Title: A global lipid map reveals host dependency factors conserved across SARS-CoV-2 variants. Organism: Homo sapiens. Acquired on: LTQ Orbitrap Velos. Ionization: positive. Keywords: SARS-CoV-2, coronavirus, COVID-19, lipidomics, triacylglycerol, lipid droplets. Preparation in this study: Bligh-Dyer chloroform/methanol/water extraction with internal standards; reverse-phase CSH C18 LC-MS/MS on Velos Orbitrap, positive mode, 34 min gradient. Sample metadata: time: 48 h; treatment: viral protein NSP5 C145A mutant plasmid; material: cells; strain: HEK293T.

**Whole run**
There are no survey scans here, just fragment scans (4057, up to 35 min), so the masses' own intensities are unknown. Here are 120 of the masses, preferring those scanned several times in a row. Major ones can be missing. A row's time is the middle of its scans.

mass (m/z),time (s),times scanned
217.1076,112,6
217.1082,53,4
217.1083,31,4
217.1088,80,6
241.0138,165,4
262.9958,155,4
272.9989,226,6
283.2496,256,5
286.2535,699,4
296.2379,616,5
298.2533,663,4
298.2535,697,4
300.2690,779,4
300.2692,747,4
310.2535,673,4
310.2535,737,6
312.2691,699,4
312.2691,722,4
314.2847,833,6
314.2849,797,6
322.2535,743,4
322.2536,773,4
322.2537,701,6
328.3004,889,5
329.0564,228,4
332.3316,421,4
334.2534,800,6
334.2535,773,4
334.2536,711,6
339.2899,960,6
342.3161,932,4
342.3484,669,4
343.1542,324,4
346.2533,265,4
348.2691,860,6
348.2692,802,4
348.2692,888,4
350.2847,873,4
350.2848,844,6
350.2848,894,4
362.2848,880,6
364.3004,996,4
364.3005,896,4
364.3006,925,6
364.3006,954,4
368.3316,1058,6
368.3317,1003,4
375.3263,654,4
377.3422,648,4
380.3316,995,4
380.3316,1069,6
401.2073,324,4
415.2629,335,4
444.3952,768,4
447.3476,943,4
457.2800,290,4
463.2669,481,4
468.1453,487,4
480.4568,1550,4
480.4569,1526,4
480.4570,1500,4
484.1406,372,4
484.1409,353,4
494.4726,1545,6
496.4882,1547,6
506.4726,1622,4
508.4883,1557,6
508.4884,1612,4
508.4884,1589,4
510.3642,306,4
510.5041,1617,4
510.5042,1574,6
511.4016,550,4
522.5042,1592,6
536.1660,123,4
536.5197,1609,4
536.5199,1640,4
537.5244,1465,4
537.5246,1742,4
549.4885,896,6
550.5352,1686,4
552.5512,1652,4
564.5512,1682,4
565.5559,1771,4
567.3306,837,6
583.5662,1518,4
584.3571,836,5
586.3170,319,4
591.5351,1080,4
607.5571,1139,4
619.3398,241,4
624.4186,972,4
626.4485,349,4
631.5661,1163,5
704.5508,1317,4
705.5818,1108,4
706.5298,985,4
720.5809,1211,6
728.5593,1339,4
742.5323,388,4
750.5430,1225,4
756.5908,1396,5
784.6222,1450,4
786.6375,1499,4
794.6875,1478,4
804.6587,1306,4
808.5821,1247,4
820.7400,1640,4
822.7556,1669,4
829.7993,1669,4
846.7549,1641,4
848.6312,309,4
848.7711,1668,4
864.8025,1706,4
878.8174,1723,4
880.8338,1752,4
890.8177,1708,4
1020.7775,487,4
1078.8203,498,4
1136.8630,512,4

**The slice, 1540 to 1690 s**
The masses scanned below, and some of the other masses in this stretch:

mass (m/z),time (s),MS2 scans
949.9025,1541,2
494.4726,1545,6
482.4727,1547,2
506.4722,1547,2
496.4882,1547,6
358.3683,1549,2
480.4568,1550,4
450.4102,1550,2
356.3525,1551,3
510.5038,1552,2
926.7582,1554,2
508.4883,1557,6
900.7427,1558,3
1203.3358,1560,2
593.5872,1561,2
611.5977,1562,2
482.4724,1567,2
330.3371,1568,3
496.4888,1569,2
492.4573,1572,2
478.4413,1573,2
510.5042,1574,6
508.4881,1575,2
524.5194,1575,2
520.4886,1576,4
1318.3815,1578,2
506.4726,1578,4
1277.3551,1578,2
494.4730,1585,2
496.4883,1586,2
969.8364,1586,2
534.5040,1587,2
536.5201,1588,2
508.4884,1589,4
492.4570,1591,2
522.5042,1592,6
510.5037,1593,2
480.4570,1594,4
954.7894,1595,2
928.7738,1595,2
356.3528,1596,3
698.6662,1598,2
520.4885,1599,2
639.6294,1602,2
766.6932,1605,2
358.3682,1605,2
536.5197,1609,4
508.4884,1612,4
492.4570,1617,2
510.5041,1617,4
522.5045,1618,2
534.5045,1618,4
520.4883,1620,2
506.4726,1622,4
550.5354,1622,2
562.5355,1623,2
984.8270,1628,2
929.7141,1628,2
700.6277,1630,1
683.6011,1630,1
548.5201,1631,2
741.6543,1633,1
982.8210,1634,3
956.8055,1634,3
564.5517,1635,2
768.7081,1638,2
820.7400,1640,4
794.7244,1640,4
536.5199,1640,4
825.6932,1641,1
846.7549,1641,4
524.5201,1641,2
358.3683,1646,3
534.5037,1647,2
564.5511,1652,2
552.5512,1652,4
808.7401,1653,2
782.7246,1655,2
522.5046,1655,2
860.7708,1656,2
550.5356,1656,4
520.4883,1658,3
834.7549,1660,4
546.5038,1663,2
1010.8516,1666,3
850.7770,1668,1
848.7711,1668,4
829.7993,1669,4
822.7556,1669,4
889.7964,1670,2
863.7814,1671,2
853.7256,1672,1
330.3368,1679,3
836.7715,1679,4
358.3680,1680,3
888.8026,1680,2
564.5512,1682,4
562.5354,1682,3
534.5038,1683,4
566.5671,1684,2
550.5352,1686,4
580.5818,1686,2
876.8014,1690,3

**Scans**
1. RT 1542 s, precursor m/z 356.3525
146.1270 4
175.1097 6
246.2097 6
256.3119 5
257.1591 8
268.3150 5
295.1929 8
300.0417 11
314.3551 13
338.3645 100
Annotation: Composition C22H46NO2+; not identified further. Some main peaks are unassigned, so the spectrum may be mixed.

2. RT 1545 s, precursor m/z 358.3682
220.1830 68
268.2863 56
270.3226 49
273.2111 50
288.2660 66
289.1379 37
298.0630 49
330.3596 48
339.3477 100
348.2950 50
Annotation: Best ion formula, uncertain: C22H48NO2+.

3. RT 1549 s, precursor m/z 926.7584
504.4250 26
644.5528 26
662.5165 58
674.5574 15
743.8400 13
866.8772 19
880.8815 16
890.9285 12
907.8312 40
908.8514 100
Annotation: Best ion formula, uncertain: C54H105NO8P+. Another ion of the same compound would help confirm this.

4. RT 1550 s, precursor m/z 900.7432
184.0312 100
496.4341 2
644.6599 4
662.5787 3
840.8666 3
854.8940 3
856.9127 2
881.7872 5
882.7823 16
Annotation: Best ion formula, uncertain: C52H103NO8P+. This scan alone may not settle the call. Estimated probability 0.69.

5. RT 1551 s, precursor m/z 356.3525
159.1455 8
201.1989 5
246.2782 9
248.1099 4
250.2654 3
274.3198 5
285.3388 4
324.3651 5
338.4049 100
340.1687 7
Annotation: Best ion formula, uncertain: C22H46NO2+. Some main peaks are unassigned, so the spectrum may be mixed.

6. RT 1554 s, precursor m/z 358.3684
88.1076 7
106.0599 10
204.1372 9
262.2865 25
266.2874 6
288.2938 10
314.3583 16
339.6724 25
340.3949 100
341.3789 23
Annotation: Best ion formula, uncertain: C22H48NO2+. Some main peaks are unassigned, so the spectrum may be mixed.

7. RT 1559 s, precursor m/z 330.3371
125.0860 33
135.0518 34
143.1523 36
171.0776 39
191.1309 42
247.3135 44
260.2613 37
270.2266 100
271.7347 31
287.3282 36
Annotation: Best ion formula, uncertain: C20H44NO2+. Some main peaks are unassigned, so the spectrum may be mixed.

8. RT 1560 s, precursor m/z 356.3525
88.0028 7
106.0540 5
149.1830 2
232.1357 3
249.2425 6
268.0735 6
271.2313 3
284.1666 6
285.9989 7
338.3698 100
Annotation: Best ion formula, uncertain: C22H46NO2+. Some main peaks are unassigned, so the spectrum may be mixed.

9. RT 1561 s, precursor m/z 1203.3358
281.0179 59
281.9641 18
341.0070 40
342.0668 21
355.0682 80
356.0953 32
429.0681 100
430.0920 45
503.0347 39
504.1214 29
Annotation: Likely siloxane background ion. This scan alone may not settle the call. Estimated probability 0.93.

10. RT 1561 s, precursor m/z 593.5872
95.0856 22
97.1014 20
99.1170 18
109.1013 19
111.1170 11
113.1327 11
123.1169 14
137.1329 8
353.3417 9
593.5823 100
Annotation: Ranked ion formulas (unconfirmed): C39H77O3+, score 0.90. If right, neutral C39H76O3, [M+H]+. If C39H77O3+: fragment formulas: 353.3417 C23H45O2+, 137.1329 C10H17+, 123.1169 C9H15+, 113.1327 C8H17+, 111.1170 C8H15+, 109.1013 C8H13+, 99.1170 C7H15+, 97.1014 C7H13+, 95.0856 C7H11+.

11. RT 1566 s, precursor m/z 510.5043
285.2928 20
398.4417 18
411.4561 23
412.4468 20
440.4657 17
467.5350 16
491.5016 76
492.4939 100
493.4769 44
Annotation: Mass differences fit NH3 to 493.4769, H2O to 492.4939.

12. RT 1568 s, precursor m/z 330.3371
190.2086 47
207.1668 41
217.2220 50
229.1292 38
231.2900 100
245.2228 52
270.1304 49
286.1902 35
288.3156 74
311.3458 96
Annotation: Best ion formula, uncertain: C20H44NO2+. Some main peaks are unassigned, so the spectrum may be mixed.

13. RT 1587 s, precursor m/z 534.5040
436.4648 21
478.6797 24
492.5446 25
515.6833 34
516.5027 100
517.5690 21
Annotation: Likely inorganic or metal-containing ion. Estimated probability 0.65.

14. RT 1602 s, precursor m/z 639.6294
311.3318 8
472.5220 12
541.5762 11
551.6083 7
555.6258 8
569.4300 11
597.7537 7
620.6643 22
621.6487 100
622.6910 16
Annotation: Likely inorganic or metal-containing ion. Estimated probability 0.65.

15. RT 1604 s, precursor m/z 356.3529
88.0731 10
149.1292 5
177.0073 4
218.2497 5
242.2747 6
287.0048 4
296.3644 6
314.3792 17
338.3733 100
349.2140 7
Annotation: Best ion formula, uncertain: C22H46NO2+. Some main peaks are unassigned, so the spectrum may be mixed.

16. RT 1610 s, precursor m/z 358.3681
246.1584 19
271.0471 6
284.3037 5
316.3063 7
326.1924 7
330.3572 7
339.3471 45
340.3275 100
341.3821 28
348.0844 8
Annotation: Best ion formula, uncertain: C22H48NO2+.

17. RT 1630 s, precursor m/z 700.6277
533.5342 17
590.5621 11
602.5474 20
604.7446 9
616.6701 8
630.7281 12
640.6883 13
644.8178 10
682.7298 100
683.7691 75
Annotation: Best ion formula, uncertain: C42H86NO4S+. This scan alone may not settle the call.

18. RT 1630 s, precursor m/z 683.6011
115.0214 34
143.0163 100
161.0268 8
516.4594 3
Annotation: Likely formula C42H82O4S ([M+H]+, ion C42H83O4S+). Estimated probability 0.74.
Annotated peaks: 115.0214 C5H7OS+; 143.0163 C6H7O2S+; 161.0268 C6H9O3S+
Candidates for C42H82O4S [M+H]+, with the chance of each: octadecyl 3-(3-octadecoxy-3-oxopropyl)sulfanylpropanoate, CCCCCCCCCCCCCCCCCCOC(=O)CCSCCC(=O)OCCCCCCCCCCCCCCCCCC 0.45; CC(C)CCCCCCCCCCCCCCCOC(=O)CCSCCC(=O)OCCCCCCCCCCCCCCCC(C)C 0.04; other 0.51

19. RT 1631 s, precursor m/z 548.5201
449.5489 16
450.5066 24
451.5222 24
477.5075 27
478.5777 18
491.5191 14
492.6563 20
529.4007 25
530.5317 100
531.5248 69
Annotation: Likely inorganic or metal-containing ion. Estimated probability 0.65.

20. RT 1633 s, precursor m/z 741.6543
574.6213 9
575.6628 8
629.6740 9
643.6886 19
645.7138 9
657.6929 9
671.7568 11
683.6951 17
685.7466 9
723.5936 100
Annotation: Best ion formula, uncertain: C44H89N2O4S+. Another ion of the same compound would help confirm this.

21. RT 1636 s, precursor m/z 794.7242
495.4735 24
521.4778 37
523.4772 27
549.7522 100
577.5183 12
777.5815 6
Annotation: Best ion formula, uncertain: C49H96NO6+. Some main peaks are unassigned, so the spectrum may be mixed.

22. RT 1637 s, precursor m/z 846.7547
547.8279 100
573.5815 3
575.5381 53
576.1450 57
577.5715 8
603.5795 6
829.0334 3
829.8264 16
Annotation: Best ion formula, uncertain: C53H100NO6+. This scan alone may not settle the call. Some main peaks are unassigned, so the spectrum may be mixed.

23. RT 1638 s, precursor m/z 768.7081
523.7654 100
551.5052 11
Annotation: Best ion formula, uncertain: C47H94NO6+. Some main peaks are unassigned, so the spectrum may be mixed.

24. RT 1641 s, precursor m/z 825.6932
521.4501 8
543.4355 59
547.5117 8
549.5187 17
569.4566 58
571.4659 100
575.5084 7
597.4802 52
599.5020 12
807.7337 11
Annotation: Composition C51H94NaO6+; not identified further. This scan alone may not settle the call.

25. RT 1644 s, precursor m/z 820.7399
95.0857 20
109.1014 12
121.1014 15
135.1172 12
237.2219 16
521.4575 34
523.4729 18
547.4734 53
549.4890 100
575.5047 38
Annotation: Level 3: TG 48:2 | C51H94O6 | [M+NH4]+. Sum composition; the individual chains are not resolved.
Annotated peaks: 95.0857 C7H11+; 109.1014 C8H13+; 121.1014 C9H13+; 135.1172 C10H15+; 237.2219 C16H29O+; 521.4575 C33H61O4+; 523.4729 C33H63O4+; 547.4734 C35H63O4+; 549.4890 C35H65O4+; 575.5047 C37H67O4+

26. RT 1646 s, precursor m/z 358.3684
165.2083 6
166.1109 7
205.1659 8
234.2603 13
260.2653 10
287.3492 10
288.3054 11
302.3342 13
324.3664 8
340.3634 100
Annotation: Best ion formula, uncertain: C22H48NO2+.

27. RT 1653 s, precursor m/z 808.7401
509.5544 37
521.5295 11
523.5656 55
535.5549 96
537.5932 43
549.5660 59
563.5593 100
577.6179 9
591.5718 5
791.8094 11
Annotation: Composition C50H98NO6+; not identified further. This scan alone may not settle the call.

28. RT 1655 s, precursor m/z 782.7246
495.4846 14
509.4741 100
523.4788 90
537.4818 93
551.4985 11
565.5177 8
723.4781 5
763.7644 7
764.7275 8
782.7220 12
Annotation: Composition C48H96NO6+; not identified further. This scan alone may not settle the call.

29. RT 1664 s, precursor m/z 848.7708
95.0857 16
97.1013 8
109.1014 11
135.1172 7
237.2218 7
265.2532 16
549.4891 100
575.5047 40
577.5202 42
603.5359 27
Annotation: Lipid: TG 50:2 (C53H98O6, [M+NH4]+). Only the total of carbons and double bonds is known.
Annotated peaks: 95.0857 C7H11+; 97.1013 C7H13+; 109.1014 C8H13+; 135.1172 C10H15+; 237.2218 C16H29O+; 265.2532 C18H33O+; 549.4891 C35H65O4+; 575.5047 C37H67O4+; 577.5202 C37H69O4+; 603.5359 C39H71O4+

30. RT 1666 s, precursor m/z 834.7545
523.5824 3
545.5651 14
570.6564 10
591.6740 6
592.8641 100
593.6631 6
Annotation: Best ion formula, uncertain: C52H100NO6+. This scan alone may not settle the call. Some main peaks are unassigned, so the spectrum may be mixed.

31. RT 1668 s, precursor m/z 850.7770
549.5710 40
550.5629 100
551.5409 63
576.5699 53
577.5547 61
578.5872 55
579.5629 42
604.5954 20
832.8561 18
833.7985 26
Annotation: Best ion formula, uncertain: C53H102NO6+. What was isolated is the M+2 isotope of that ion.

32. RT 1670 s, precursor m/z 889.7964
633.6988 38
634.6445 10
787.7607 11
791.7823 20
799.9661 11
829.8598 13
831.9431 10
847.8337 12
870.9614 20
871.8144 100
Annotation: Best ion formula, uncertain: C55H105N2O6+. Another ion of the same compound would help confirm this.

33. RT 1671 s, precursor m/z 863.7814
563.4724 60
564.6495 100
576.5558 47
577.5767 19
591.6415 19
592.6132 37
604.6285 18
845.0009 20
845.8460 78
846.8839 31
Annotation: Best ion formula, uncertain: C53H103N2O6+. Another ion of the same compound would help confirm this.

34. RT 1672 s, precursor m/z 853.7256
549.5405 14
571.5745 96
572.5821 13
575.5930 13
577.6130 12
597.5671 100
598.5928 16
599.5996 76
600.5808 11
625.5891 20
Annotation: Appears at about the same time as scan 29, and together they fit one molecule, C53H98O6, as [M+NH4]+ there and [M+Na]+ here. That would make the ion C53H98NaO6+.

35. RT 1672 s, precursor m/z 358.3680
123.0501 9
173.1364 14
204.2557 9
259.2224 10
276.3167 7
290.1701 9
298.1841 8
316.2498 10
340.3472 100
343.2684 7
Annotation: Best ion formula, uncertain: C22H48NO2+.

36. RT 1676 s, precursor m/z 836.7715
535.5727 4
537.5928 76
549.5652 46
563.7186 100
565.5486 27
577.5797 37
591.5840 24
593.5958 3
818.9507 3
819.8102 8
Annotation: Best ion formula, uncertain: C52H102NO6+.

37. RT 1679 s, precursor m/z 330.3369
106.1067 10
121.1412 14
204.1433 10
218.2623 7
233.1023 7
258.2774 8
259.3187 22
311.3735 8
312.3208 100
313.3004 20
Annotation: Best ion formula, uncertain: C20H44NO2+. Some main peaks are unassigned, so the spectrum may be mixed.

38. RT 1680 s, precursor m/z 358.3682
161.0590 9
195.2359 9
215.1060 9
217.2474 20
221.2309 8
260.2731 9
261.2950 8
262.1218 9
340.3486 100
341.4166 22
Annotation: Best ion formula, uncertain: C22H48NO2+.

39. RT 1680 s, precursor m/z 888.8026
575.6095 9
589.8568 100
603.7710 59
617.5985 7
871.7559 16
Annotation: Best ion formula, uncertain: C56H106NO6+. Some main peaks are unassigned, so the spectrum may be mixed.

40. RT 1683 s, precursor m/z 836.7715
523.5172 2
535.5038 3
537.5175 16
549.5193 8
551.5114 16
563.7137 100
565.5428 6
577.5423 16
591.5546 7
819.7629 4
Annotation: Best ion formula, uncertain: C52H102NO6+.

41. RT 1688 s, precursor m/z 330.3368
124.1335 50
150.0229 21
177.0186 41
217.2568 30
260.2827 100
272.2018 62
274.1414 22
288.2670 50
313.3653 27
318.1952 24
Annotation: Best ion formula, uncertain: C20H44NO2+. Some main peaks are unassigned, so the spectrum may be mixed.

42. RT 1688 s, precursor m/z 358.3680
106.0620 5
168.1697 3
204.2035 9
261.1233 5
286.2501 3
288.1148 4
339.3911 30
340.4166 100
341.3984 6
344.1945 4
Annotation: Best ion formula, uncertain: C22H48NO2+. Some main peaks are unassigned, so the spectrum may be mixed.

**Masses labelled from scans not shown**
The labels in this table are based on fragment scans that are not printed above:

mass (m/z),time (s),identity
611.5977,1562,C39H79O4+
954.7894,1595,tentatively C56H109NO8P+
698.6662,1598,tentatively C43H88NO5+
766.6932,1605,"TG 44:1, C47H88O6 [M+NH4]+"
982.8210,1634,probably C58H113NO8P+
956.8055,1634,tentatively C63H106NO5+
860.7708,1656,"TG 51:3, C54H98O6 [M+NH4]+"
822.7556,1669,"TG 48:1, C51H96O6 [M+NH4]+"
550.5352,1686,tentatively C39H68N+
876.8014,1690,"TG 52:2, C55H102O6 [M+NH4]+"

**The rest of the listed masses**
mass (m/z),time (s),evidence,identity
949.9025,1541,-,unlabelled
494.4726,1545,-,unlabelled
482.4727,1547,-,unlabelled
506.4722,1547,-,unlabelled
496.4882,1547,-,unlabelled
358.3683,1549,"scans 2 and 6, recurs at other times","tentatively C22H48NO2+ (perhaps background, or a peak's tail)"
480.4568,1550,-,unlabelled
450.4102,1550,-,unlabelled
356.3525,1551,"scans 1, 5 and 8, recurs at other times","probably C22H46NO2+ (the spectrum may be mixed) (perhaps background, or a peak's tail)"
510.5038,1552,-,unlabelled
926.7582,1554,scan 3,tentatively C54H105NO8P+
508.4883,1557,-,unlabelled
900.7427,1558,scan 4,tentatively C52H103NO8P+
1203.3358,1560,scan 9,probably a siloxane background ion
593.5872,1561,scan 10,unlabelled
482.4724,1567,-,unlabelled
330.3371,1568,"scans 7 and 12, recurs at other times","tentatively C20H44NO2+ (the spectrum may be mixed) (perhaps background, or a peak's tail)"
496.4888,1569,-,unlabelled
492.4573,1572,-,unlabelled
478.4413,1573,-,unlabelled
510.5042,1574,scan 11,unlabelled
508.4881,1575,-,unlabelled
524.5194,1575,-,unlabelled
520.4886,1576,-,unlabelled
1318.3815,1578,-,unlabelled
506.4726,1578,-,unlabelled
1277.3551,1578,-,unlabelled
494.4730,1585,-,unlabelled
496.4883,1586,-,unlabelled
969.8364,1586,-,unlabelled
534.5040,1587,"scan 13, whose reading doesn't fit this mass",unlabelled
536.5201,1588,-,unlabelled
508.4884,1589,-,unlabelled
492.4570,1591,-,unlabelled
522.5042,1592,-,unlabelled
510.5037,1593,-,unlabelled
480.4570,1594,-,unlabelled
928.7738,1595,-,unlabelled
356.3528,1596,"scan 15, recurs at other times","tentatively C22H46NO2+ (the spectrum may be mixed) (perhaps background, or a peak's tail)"
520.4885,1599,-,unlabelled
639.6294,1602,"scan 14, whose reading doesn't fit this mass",unlabelled
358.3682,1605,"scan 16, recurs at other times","tentatively C22H48NO2+ (perhaps background, or a peak's tail)"
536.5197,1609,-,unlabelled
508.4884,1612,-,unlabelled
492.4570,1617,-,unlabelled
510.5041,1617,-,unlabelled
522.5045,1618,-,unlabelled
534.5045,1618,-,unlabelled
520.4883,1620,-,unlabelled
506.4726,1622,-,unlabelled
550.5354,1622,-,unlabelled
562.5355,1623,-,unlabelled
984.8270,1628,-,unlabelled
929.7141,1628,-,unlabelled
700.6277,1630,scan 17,tentatively C42H86NO4S+
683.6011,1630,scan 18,probably C42H82O4S [M+H]+
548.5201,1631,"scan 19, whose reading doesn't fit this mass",unlabelled
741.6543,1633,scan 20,tentatively C44H89N2O4S+
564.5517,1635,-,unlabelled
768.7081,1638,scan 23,tentatively C47H94NO6+ (the spectrum may be mixed)
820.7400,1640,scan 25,"TG 48:2, C51H94O6 [M+NH4]+"
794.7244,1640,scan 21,tentatively C49H96NO6+ (the spectrum may be mixed)
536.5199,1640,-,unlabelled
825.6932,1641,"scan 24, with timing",probably [M+Na]+ of the molecule that gives 820.7400 (TG 48:2)
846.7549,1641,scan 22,tentatively C53H100NO6+ (the spectrum may be mixed)
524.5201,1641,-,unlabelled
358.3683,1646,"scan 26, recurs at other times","tentatively C22H48NO2+ (perhaps background, or a peak's tail)"
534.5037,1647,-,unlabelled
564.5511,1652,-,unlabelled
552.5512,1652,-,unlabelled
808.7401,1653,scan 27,probably C50H98NO6+
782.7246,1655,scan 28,probably C48H96NO6+
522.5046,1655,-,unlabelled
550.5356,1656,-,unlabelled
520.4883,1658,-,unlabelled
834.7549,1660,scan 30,tentatively C52H100NO6+ (the spectrum may be mixed)
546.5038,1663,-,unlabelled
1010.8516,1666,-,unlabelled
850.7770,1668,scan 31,perhaps an isotope peak of C53H102NO6+
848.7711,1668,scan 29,"TG 50:2, C53H98O6 [M+NH4]+"
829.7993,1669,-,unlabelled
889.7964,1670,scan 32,tentatively C55H105N2O6+
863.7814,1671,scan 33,tentatively C53H103N2O6+
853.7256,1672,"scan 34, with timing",probably [M+Na]+ of the molecule that gives 848.7711 (TG 50:2)
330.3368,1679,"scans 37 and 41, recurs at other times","tentatively C20H44NO2+ (the spectrum may be mixed) (perhaps background, or a peak's tail)"
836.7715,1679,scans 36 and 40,tentatively C52H102NO6+
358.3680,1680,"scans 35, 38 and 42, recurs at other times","tentatively C22H48NO2+ (perhaps background, or a peak's tail)"
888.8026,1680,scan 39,tentatively C56H106NO6+ (the spectrum may be mixed)
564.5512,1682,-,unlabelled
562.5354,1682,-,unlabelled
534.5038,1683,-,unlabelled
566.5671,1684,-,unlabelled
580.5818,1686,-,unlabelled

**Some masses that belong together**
- At 1640 s, 2 masses probably come from one molecule, TG 48:2 (C51H94O6): 820.7400 [M+NH4]+ and 825.6932 [M+Na]+.
- At 1668 s, 2 masses probably come from one molecule, TG 50:2 (C53H98O6): 848.7711 [M+NH4]+ and 853.7256 [M+Na]+.